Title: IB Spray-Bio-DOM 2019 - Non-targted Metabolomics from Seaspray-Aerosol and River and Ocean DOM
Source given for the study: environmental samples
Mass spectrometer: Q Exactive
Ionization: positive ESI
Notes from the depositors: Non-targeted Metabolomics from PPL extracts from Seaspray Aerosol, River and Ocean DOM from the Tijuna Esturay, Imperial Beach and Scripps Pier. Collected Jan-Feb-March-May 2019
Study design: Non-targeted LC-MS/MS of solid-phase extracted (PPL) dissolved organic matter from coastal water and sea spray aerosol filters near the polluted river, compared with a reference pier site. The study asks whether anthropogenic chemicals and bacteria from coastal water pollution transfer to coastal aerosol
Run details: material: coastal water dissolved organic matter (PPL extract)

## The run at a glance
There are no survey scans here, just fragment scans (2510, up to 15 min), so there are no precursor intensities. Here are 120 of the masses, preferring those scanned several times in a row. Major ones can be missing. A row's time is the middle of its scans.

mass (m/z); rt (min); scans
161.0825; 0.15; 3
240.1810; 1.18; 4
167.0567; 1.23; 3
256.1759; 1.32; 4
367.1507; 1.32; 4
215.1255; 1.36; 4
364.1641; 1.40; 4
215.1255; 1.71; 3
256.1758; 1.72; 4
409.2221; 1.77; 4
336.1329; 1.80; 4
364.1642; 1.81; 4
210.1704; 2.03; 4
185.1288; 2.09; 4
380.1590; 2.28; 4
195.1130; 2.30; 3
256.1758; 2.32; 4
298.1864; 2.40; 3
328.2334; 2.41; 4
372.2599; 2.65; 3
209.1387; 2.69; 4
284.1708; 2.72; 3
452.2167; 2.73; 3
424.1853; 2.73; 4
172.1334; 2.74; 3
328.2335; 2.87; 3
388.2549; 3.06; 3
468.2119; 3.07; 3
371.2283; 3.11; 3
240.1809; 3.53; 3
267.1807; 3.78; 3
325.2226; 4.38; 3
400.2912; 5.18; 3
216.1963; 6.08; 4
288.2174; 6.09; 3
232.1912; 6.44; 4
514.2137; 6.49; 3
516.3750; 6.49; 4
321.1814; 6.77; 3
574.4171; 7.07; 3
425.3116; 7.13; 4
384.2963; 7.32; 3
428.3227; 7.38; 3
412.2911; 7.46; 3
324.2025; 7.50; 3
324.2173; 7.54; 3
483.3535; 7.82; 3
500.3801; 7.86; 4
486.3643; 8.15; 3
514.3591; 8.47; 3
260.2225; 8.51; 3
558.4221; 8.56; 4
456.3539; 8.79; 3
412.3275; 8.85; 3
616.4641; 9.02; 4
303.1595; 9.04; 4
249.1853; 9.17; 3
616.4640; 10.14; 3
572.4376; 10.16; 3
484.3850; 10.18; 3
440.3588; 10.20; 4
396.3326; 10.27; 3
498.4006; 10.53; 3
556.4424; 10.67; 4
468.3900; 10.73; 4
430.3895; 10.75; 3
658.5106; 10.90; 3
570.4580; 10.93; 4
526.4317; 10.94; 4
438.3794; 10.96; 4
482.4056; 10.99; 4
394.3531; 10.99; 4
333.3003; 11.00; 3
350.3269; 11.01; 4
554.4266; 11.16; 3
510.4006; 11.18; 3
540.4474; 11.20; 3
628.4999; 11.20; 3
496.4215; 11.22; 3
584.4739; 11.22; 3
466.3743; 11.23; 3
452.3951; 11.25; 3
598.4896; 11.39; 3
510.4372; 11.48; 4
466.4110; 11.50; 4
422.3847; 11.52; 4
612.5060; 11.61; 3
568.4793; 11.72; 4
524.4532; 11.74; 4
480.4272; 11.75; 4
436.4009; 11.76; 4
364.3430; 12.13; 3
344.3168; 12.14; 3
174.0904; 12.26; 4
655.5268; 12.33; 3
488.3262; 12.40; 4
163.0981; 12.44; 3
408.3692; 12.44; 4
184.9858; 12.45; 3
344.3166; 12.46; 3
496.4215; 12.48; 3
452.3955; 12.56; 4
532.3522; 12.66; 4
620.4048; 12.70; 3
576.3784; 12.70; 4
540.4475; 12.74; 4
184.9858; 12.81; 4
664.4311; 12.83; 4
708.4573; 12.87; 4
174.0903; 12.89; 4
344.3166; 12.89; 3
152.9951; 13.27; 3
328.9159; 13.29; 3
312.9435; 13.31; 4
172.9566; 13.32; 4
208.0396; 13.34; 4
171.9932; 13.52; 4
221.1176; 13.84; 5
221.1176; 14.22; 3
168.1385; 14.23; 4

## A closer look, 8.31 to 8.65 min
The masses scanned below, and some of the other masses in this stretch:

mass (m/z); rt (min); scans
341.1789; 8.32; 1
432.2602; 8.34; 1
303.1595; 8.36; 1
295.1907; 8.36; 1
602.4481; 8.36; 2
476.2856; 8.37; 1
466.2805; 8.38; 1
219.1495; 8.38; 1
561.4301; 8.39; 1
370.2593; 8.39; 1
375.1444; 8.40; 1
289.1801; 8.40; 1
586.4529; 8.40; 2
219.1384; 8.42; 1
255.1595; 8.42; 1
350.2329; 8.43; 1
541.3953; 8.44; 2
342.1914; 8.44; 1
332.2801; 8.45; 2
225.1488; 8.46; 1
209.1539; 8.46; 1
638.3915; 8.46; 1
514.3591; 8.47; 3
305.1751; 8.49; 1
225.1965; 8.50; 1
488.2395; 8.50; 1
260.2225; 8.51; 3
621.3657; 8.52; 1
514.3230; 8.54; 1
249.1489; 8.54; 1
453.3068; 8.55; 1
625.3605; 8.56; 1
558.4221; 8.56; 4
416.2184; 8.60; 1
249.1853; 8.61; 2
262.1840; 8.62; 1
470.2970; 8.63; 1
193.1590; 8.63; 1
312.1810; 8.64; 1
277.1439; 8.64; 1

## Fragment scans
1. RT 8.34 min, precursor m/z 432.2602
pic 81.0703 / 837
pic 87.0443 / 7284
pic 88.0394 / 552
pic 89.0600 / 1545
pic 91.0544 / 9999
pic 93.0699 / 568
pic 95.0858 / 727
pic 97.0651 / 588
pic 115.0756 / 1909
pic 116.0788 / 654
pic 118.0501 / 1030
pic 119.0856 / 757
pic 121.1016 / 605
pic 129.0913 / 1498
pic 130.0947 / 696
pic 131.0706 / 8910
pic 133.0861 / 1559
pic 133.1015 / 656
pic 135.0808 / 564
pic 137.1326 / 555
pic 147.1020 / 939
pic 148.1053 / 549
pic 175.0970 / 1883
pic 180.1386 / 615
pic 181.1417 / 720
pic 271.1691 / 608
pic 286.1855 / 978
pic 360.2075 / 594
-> Tentatively COC(=O)CCOCCOCCOCCOCCOCCOCc1ccccc1 (C21H34O8, [M+NH4]+). Confidence 0.57. Likely class: Benzene and substituted derivatives.
Fragment ions: m/z 81.0703 C6H9+; m/z 87.0443 C4H7O2+; m/z 89.0600 C4H9O2+; m/z 91.0544 C7H7+; m/z 93.0699 C7H9+; m/z 95.0858 C7H11+; m/z 97.0651 C6H9O+; m/z 115.0756 C6H11O2+; m/z 119.0856 C9H11+; m/z 121.1016 C9H13+; m/z 129.0913 C7H13O2+; m/z 131.0706 C6H11O3+; m/z 135.0808 C9H11O+; m/z 137.1326 C10H17+; m/z 147.1020 C7H15O3+; m/z 175.0970 C8H15O4+; m/z 180.1386 C11H18NO+; m/z 271.1691 C18H23O2+
Structure candidates for C21H34O8 [M+NH4]+, most likely first: COC(=O)CCOCCOCCOCCOCCOCCOCc1ccccc1, p=0.57; CC(=O)OCCOCCOCCOCCOCCOCCOCc1ccccc1, p=0.06; something else, p=0.37

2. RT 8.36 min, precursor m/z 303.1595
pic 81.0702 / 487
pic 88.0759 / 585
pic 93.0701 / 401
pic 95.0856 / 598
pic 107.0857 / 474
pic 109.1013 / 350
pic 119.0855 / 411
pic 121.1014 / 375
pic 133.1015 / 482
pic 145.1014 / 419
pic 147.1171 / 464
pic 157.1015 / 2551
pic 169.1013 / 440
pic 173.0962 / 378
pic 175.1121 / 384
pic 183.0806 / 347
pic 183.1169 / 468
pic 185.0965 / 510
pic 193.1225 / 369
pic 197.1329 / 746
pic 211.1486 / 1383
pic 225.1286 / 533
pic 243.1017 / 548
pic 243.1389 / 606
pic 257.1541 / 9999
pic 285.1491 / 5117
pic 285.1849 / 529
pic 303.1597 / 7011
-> The ion is C18H23O4+. Confidence 0.98.
Fragment ions: m/z 81.0702 C6H9+; m/z 93.0701 C7H9+; m/z 95.0856 C7H11+; m/z 107.0857 C8H11+; m/z 119.0855 C9H11+; m/z 145.1014 C11H13+; m/z 147.1171 C11H15+; m/z 157.1015 C12H13+; m/z 169.1013 C13H13+; m/z 183.1169 C14H15+; m/z 185.0965 C13H13O+; m/z 197.1329 C15H17+; m/z 211.1486 C16H19+ loss of C2H4O4; m/z 225.1286 C16H17O+ loss of C2H6O3; m/z 243.1017 C15H15O3+ loss of C3H8O; m/z 243.1389 C16H19O2+ loss of C2H4O2; m/z 257.1541 C17H21O2+ loss of CH2O2; m/z 285.1491 C18H21O3+ loss of H2O; m/z 303.1597 C18H23O4+ (precursor)

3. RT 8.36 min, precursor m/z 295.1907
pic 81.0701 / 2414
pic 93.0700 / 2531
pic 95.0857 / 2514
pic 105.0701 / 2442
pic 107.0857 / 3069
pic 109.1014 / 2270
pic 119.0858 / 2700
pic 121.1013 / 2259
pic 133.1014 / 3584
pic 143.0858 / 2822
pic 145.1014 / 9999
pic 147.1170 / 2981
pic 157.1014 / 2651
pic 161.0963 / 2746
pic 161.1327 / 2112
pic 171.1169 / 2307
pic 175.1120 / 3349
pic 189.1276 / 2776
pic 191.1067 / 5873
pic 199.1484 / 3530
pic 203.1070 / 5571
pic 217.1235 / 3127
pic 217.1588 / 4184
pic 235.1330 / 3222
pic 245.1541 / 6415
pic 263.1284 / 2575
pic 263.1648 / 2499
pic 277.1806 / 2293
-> The ion is C17H27O4+. Confidence 1.00.
Fragment ions: m/z 81.0701 C6H9+; m/z 93.0700 C7H9+; m/z 95.0857 C7H11+; m/z 105.0701 C8H9+; m/z 107.0857 C8H11+; m/z 109.1014 C8H13+; m/z 119.0858 C9H11+; m/z 121.1013 C9H13+; m/z 143.0858 C11H11+; m/z 145.1014 C11H13+; m/z 147.1170 C11H15+; m/z 157.1014 C12H13+; m/z 161.0963 C11H13O+; m/z 161.1327 C12H17+; m/z 175.1120 C12H15O+; m/z 189.1276 C13H17O+; m/z 191.1067 C12H15O2+; m/z 199.1484 C15H19+; m/z 217.1235 C14H17O2+; m/z 217.1588 C15H21O+ loss of C2H6O3; m/z 235.1330 C14H19O3+ loss of C3H8O; m/z 245.1541 C16H21O2+; m/z 263.1648 C16H23O3+ loss of CH4O; m/z 277.1806 C17H25O3+ loss of H2O

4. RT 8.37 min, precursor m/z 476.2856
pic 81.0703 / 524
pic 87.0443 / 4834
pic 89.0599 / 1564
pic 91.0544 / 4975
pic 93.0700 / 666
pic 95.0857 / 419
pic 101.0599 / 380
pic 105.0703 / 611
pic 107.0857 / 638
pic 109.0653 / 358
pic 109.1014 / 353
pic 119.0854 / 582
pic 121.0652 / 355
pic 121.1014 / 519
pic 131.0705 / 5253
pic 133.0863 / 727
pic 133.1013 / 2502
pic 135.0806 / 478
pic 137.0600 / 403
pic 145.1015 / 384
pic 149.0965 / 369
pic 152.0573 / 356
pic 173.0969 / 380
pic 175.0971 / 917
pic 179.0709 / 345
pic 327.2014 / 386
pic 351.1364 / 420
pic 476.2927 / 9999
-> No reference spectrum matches. Formula candidates: C23H42NO9+, score 0.69. If C23H42NO9+: assigned ions: 327.2014 C14H31O8+, 179.0709 C10H11O3+, 175.0971 C8H15O4+, 173.0969 C12H13O+, 149.0965 C10H13O+, 145.1015 C11H13+, 137.0600 C8H9O2+, 135.0806 C9H11O+, 131.0705 C6H11O3+, 121.1014 C9H13+, 121.0652 C8H9O+, 119.0854 C9H11+, 109.1014 C8H13+, 109.0653 C7H9O+, 107.0857 C8H11+, 105.0703 C8H9+, 101.0599 C5H9O2+, 95.0857 C7H11+, 93.0700 C7H9+, 91.0544 C7H7+, 89.0599 C4H9O2+, 87.0443 C4H7O2+, 81.0703 C6H9+.

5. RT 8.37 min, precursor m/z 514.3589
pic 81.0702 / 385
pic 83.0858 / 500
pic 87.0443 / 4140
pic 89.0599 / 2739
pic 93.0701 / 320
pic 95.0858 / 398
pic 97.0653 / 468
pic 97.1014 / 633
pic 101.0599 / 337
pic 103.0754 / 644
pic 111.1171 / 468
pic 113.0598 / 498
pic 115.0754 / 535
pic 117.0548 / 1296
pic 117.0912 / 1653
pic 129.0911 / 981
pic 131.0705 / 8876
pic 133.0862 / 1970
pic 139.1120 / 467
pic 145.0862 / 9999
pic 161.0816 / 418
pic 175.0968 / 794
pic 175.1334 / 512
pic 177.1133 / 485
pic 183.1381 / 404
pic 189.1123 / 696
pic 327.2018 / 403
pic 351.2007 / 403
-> C24H52NO10+; most likely C24H48O10 as [M+NH4]+. No structure assigned. Confidence 0.91.
Fragment ions: m/z 83.0858 C6H11+; m/z 87.0443 C4H7O2+; m/z 89.0599 C4H9O2+; m/z 97.0653 C6H9O+; m/z 97.1014 C7H13+; m/z 103.0754 C5H11O2+; m/z 111.1171 C8H15+; m/z 113.0598 C6H9O2+; m/z 115.0754 C6H11O2+; m/z 117.0548 C5H9O3+; m/z 117.0912 C6H13O2+; m/z 129.0911 C7H13O2+; m/z 131.0705 C6H11O3+; m/z 139.1120 C9H15O+; m/z 145.0862 C7H13O3+; m/z 161.0816 C7H13O4+; m/z 175.0968 C8H15O4+; m/z 175.1334 C9H19O3+; m/z 177.1133 C8H17O4+; m/z 183.1381 C11H19O2+; m/z 189.1123 C9H17O4+; m/z 327.2018 C14H31O8+

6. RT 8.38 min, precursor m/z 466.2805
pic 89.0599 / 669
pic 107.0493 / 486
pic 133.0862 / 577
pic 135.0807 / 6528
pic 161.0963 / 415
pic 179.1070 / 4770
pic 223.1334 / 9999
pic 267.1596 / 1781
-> The ion is C25H40NO7+. Confidence 1.00. Likely class: Benzene and substituted derivatives.
Fragment ions: m/z 107.0493 C7H7O+; m/z 135.0807 C9H11O+; m/z 161.0963 C11H13O+; m/z 179.1070 C11H15O2+; m/z 223.1334 C13H19O3+; m/z 267.1596 C15H23O4+

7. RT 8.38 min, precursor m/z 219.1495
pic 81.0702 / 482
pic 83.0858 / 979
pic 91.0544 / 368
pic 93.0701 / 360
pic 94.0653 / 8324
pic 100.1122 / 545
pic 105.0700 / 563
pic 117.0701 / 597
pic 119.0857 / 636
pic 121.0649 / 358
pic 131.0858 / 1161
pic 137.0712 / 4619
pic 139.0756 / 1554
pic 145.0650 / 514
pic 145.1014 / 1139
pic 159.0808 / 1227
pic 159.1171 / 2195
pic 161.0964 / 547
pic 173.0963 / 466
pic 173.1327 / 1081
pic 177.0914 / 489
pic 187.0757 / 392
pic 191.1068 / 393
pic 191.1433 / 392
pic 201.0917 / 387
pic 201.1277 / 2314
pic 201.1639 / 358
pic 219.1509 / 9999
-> Likely 1-cyclohexyl-3-phenylurea, O=C(Nc1ccccc1)NC1CCCCC1 (C13H18N2O, [M+H]+). Confidence 0.77. Likely class: Benzene and substituted derivatives.
Fragment ions: m/z 81.0702 C6H9+; m/z 83.0858 C6H11+; m/z 91.0544 C7H7+; m/z 93.0701 C7H9+; m/z 94.0653 C6H8N+; m/z 100.1122 C6H14N+; m/z 105.0700 C8H9+; m/z 117.0701 C9H9+; m/z 119.0857 C9H11+; m/z 121.0649 C8H9O+ loss of C5H10N2; m/z 131.0858 C10H11+ loss of C3H8N2O; m/z 137.0712 C7H9N2O+ loss of C6H10; m/z 145.0650 C10H9O+ loss of C3H10N2; m/z 145.1014 C11H13+ loss of C2H6N2O; m/z 159.0808 C11H11O+ loss of C2H8N2; m/z 159.1171 C12H15+ loss of CH4N2O; m/z 161.0964 C11H13O+ loss of C2H6N2; m/z 173.0963 C12H13O+ loss of CH6N2; m/z 219.1509 C13H19N2O+ (precursor)
Structure candidates for C13H18N2O [M+H]+, most likely first: 1-cyclohexyl-3-phenylurea, O=C(Nc1ccccc1)NC1CCCCC1, p=0.77; something else, p=0.23

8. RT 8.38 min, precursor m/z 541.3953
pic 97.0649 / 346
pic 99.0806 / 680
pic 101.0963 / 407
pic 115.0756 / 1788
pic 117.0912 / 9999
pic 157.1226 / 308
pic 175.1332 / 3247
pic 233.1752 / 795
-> Tentatively PPG (9), CC(O)COC(C)COC(C)COC(C)COC(C)COC(C)COC(C)COC(C)COC(C)CO (C27H56O10, [M+H]+). Confidence 0.67. Likely class: Organooxygen compounds.
Fragment ions: m/z 99.0806 C6H11O+; m/z 101.0963 C6H13O+; m/z 115.0756 C6H11O2+; m/z 117.0912 C6H13O2+; m/z 175.1332 C9H19O3+; m/z 233.1752 C12H25O4+
Structure candidates for C27H56O10 [M+H]+, most likely first: PPG (9), CC(O)COC(C)COC(C)COC(C)COC(C)COC(C)COC(C)COC(C)COC(C)CO, p=0.67; something else, p=0.33

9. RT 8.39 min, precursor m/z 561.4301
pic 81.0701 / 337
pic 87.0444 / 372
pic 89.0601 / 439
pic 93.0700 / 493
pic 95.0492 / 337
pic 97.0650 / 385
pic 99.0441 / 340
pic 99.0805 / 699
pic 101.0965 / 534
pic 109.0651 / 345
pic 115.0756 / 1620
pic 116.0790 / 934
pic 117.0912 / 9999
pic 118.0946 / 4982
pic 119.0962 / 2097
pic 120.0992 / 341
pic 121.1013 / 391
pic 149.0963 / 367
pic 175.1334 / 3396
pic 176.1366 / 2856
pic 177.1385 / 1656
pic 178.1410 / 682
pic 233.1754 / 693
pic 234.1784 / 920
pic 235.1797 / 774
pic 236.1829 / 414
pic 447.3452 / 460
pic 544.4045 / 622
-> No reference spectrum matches. No confident formula. Fragments with one fitting formula: 117.0912 C6H13O2+, 115.0756 C6H11O2+, 101.0965 C6H13O+, 99.0805 C6H11O+.

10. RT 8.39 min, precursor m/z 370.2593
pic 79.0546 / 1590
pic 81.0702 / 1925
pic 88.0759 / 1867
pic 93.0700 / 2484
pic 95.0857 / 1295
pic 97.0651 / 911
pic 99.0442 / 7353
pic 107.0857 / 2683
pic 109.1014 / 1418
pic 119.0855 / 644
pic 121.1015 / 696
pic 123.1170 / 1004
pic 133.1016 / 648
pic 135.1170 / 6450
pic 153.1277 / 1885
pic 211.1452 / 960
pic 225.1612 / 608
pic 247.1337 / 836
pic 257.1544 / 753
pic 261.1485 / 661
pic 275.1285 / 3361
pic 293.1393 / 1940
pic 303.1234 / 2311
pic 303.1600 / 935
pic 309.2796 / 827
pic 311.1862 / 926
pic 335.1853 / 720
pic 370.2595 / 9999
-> The ion is C20H36NO5+. Confidence 0.96.
Fragment ions: m/z 79.0546 C6H7+; m/z 81.0702 C6H9+; m/z 88.0759 C4H10NO+; m/z 93.0700 C7H9+; m/z 95.0857 C7H11+; m/z 97.0651 C6H9O+; m/z 99.0442 C5H7O2+; m/z 107.0857 C8H11+; m/z 109.1014 C8H13+; m/z 119.0855 C9H11+; m/z 121.1015 C9H13+; m/z 123.1170 C9H15+; m/z 135.1170 C10H15+; m/z 153.1277 C10H17O+; m/z 257.1544 C17H21O2+; m/z 311.1862 C17H27O5+ loss of C3H9N; m/z 370.2595 C20H36NO5+ (precursor)

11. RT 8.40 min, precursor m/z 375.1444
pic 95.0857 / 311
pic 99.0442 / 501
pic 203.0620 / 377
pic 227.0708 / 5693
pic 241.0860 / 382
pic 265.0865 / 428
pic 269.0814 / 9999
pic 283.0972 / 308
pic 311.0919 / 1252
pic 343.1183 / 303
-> Best ion formula, uncertain: C20H23O7+. Confidence 0.88.
Fragment ions: m/z 99.0442 C5H7O2+; m/z 227.0708 C14H11O3+; m/z 265.0865 C17H13O3+; m/z 269.0814 C16H13O4+; m/z 311.0919 C18H15O5+

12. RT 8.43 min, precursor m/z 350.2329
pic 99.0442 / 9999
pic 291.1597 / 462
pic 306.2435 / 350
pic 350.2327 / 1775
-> The ion is C20H32NO4+. Confidence 1.00.
Fragment ions: m/z 99.0442 C5H7O2+; m/z 291.1597 C17H23O4+ loss of C3H9N; m/z 350.2327 C20H32NO4+ (precursor)

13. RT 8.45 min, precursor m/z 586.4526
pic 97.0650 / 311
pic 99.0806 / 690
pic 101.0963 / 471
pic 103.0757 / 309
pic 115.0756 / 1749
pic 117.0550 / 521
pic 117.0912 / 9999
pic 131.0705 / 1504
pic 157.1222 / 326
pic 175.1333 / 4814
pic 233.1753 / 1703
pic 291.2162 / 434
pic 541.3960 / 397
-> C29H64NO10+; most likely C29H60O10 as [M+NH4]+. No structure assigned. Confidence 0.86.
Fragment ions: m/z 99.0806 C6H11O+; m/z 101.0963 C6H13O+; m/z 115.0756 C6H11O2+; m/z 117.0550 C5H9O3+; m/z 117.0912 C6H13O2+; m/z 131.0705 C6H11O3+; m/z 175.1333 C9H19O3+; m/z 233.1753 C12H25O4+; m/z 291.2162 C15H31O5+
Structure candidates for C29H60O10 [M+NH4]+, most likely first: CCOCC(C)OCC(C)OCC(C)OCC(C)OCC(C)OCC(C)OCC(C)OCC(C)OCC(C)O, p=0.35; CCOC(C)COC(C)COC(C)COC(C)COC(C)COC(C)COC(C)COC(C)COC(C)CO, p=0.27; something else, p=0.38

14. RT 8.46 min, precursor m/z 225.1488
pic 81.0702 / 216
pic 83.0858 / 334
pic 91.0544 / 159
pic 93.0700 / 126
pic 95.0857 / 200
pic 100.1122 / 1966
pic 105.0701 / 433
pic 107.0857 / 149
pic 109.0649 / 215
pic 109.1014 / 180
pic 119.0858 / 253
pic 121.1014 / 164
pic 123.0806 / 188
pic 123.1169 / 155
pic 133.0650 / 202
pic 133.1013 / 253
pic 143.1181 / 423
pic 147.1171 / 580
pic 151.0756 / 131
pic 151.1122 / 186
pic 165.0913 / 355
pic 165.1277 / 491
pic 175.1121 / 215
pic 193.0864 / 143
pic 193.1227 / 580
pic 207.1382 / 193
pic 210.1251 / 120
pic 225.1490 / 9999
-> C13H21O3+; most likely C13H20O3 as [M+H]+. No structure assigned. Confidence 0.78.
Fragment ions: m/z 81.0702 C6H9+; m/z 83.0858 C6H11+; m/z 91.0544 C7H7+; m/z 93.0700 C7H9+; m/z 95.0857 C7H11+; m/z 105.0701 C8H9+; m/z 107.0857 C8H11+; m/z 109.0649 C7H9O+; m/z 109.1014 C8H13+; m/z 119.0858 C9H11+; m/z 121.1014 C9H13+; m/z 123.0806 C8H11O+; m/z 123.1169 C9H15+; m/z 147.1171 C11H15+ loss of C2H6O3; m/z 151.0756 C9H11O2+ loss of C4H10O; m/z 151.1122 C10H15O+ loss of C3H6O2; m/z 165.0913 C10H13O2+ loss of C3H8O; m/z 165.1277 C11H17O+ loss of C2H4O2; m/z 175.1121 C12H15O+; m/z 193.1227 C12H17O2+ loss of CH4O; m/z 207.1382 C13H19O2+ loss of H2O; m/z 225.1490 C13H21O3+ (precursor)

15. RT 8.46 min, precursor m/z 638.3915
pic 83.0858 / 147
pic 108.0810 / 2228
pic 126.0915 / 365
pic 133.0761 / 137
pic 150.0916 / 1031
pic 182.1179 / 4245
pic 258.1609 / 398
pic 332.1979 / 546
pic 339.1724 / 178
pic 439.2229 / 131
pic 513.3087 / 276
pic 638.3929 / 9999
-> Best ion formula, uncertain: C35H52N5O6+. Another ion of the same compound would help confirm this. Confidence 0.73.
Fragment ions: m/z 108.0810 C7H10N+; m/z 126.0915 C7H12NO+; m/z 150.0916 C9H12NO+; m/z 182.1179 C10H16NO2+; m/z 258.1609 C15H20N3O+; m/z 332.1979 C18H26N3O3+; m/z 513.3087 C28H41N4O5+; m/z 638.3929 C35H52N5O6+ (precursor)

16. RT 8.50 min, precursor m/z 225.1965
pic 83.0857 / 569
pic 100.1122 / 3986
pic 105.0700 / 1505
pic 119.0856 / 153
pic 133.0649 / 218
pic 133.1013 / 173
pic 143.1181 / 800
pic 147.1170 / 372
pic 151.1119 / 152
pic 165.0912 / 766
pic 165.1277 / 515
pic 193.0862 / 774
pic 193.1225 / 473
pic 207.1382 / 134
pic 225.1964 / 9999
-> Tentatively Dicyclohexylurea, O=C(NC1CCCCC1)NC1CCCCC1 (C13H24N2O, [M+H]+). Confidence 0.70.
Fragment ions: m/z 83.0857 C6H11+; m/z 100.1122 C6H14N+; m/z 105.0700 C8H9+; m/z 143.1181 C7H15N2O+ loss of C6H10; m/z 147.1170 C11H15+; m/z 165.1277 C11H17O+ loss of C2H8N2; m/z 225.1964 C13H25N2O+ (precursor)
Structure candidates for C13H24N2O [M+H]+, most likely first: Dicyclohexylurea, O=C(NC1CCCCC1)NC1CCCCC1, p=0.70; something else, p=0.30

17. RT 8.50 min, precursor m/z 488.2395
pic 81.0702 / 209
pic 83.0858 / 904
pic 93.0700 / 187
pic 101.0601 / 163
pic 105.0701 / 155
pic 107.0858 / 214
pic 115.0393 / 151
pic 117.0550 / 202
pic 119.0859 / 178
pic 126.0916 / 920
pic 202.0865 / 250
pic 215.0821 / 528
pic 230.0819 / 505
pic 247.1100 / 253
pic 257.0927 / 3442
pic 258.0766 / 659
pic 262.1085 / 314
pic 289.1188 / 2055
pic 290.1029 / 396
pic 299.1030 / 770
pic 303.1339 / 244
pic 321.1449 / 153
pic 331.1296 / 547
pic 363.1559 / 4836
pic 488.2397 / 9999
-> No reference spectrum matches. Formula candidates: C25H34N3O7+, score 0.34. Fragments with one fitting formula: 126.0916 C7H12NO+, 83.0858 C6H11+.

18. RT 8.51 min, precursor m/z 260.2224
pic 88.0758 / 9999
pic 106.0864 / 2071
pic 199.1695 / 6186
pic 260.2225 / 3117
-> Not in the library, but it fragments like Lauryl diethanolamide (CCCCCCCCCCCC(=O)N(CCO)CCO) offset by -28.0313 = -C2H4. So [M+H]+ of C14H29NO3. Likely change: C2H4 fewer (chain two carbons shorter). Treat the relationship as a lead only.
Fragment ions: m/z 88.0758 C4H10NO+; m/z 106.0864 C4H12NO2+; m/z 199.1695 C12H23O2+ loss of C2H7NO; m/z 260.2225 C14H30NO3+ (precursor)

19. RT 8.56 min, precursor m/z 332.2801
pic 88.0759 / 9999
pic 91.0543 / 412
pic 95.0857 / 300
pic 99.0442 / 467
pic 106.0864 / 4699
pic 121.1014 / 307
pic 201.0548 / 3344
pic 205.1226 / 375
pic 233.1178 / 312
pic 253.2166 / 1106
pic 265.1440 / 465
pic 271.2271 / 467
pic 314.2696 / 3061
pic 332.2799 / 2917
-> C18H38NO4+; most likely C18H37NO4 as [M+H]+. No structure assigned. Confidence 0.94. Likely class: Fatty Acyls.
Fragment ions: m/z 88.0759 C4H10NO+; m/z 91.0543 C7H7+; m/z 99.0442 C5H7O2+; m/z 106.0864 C4H12NO2+; m/z 253.2166 C16H29O2+; m/z 271.2271 C16H31O3+ loss of C2H7NO; m/z 314.2696 C18H36NO3+ loss of H2O; m/z 332.2799 C18H38NO4+ (precursor)
Structure candidates for C18H37NO4 [M+H]+, most likely first: O=C(CCCCCCCCCCCCCO)N(CCO)CCO (in silico), p=0.07; CCCCCCC(O)CCCCCCC(=O)N(CCO)CCO (in silico), p=0.03; something else, p=0.90

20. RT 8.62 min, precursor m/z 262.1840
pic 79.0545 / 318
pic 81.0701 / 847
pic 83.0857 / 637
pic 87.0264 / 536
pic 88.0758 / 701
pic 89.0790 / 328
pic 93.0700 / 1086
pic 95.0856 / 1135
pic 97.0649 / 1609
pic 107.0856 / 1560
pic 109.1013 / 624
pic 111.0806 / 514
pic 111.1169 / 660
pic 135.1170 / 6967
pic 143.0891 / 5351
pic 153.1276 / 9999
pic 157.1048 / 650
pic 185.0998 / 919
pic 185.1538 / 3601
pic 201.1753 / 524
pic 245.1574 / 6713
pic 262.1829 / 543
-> Formula only (level 4): ion C13H28NO2S+; adduct uncertain.
Fragment ions: m/z 81.0701 C6H9+; m/z 83.0857 C6H11+; m/z 87.0264 C4H7S+; m/z 88.0758 C4H10NO+; m/z 93.0700 C7H9+; m/z 95.0856 C7H11+; m/z 97.0649 C6H9O+; m/z 107.0856 C8H11+; m/z 109.1013 C8H13+; m/z 111.0806 C7H11O+; m/z 111.1169 C8H15+; m/z 135.1170 C10H15+; m/z 143.0891 C8H15S+; m/z 153.1276 C10H17O+; m/z 157.1048 C9H17S+; m/z 185.0998 C10H17OS+; m/z 185.1538 C11H21O2+ loss of C2H7NS; m/z 245.1574 C13H25O2S+ loss of NH3; m/z 262.1829 C13H28NO2S+ (precursor)

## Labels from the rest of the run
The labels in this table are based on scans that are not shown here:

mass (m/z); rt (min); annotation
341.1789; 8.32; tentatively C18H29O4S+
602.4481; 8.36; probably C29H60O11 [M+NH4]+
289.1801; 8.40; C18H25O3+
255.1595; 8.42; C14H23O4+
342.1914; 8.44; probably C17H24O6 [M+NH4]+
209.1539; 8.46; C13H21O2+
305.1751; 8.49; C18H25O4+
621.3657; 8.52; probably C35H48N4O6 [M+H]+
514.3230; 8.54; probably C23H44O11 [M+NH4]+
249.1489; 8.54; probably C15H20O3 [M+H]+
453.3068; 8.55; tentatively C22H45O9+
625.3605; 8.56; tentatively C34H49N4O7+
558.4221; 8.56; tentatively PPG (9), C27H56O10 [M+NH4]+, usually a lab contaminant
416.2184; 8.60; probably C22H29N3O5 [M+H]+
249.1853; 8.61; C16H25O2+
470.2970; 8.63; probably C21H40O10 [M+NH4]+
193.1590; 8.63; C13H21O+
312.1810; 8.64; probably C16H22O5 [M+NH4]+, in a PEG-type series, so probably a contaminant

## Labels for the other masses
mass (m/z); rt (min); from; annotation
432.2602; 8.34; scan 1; tentatively COC(=O)CCOCCOCCOCCOCCOCCOCc1ccccc1, C21H34O8 [M+NH4]+, usually a lab contaminant
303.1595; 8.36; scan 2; C18H23O4+
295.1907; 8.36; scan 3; C17H27O4+
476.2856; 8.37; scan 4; unlabelled
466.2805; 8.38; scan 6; C25H40NO7+
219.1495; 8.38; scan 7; likely 1-cyclohexyl-3-phenylurea, C13H18N2O [M+H]+
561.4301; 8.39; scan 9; unlabelled
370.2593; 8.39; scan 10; C20H36NO5+
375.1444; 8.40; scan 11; tentatively C20H23O7+
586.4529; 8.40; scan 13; probably C29H60O10 [M+NH4]+
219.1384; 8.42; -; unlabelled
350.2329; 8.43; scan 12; C20H32NO4+
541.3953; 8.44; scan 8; tentatively PPG (9), C27H56O10 [M+H]+, usually a lab contaminant
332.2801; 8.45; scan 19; probably C18H37NO4 [M+H]+
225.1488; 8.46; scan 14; probably C13H20O3 [M+H]+
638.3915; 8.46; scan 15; tentatively C35H52N5O6+
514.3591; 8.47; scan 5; probably C24H48O10 [M+NH4]+
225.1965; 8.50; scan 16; tentatively Dicyclohexylurea, C13H24N2O [M+H]+, usually a lab contaminant
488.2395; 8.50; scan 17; unlabelled
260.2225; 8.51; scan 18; probably C14H29NO3 [M+H]+
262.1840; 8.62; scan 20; C13H28NO2S+
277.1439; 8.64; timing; probably [M+H-H2O]+ of the molecule that gives 312.1810 (C16H22O5), in a PEG-type series, so probably a contaminant

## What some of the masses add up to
- At 8.64 min, 2 masses probably come from one molecule, C16H22O5, in a PEG-type series, so probably a contaminant: 312.1810 [M+NH4]+ and 277.1439 [M+H-H2O]+.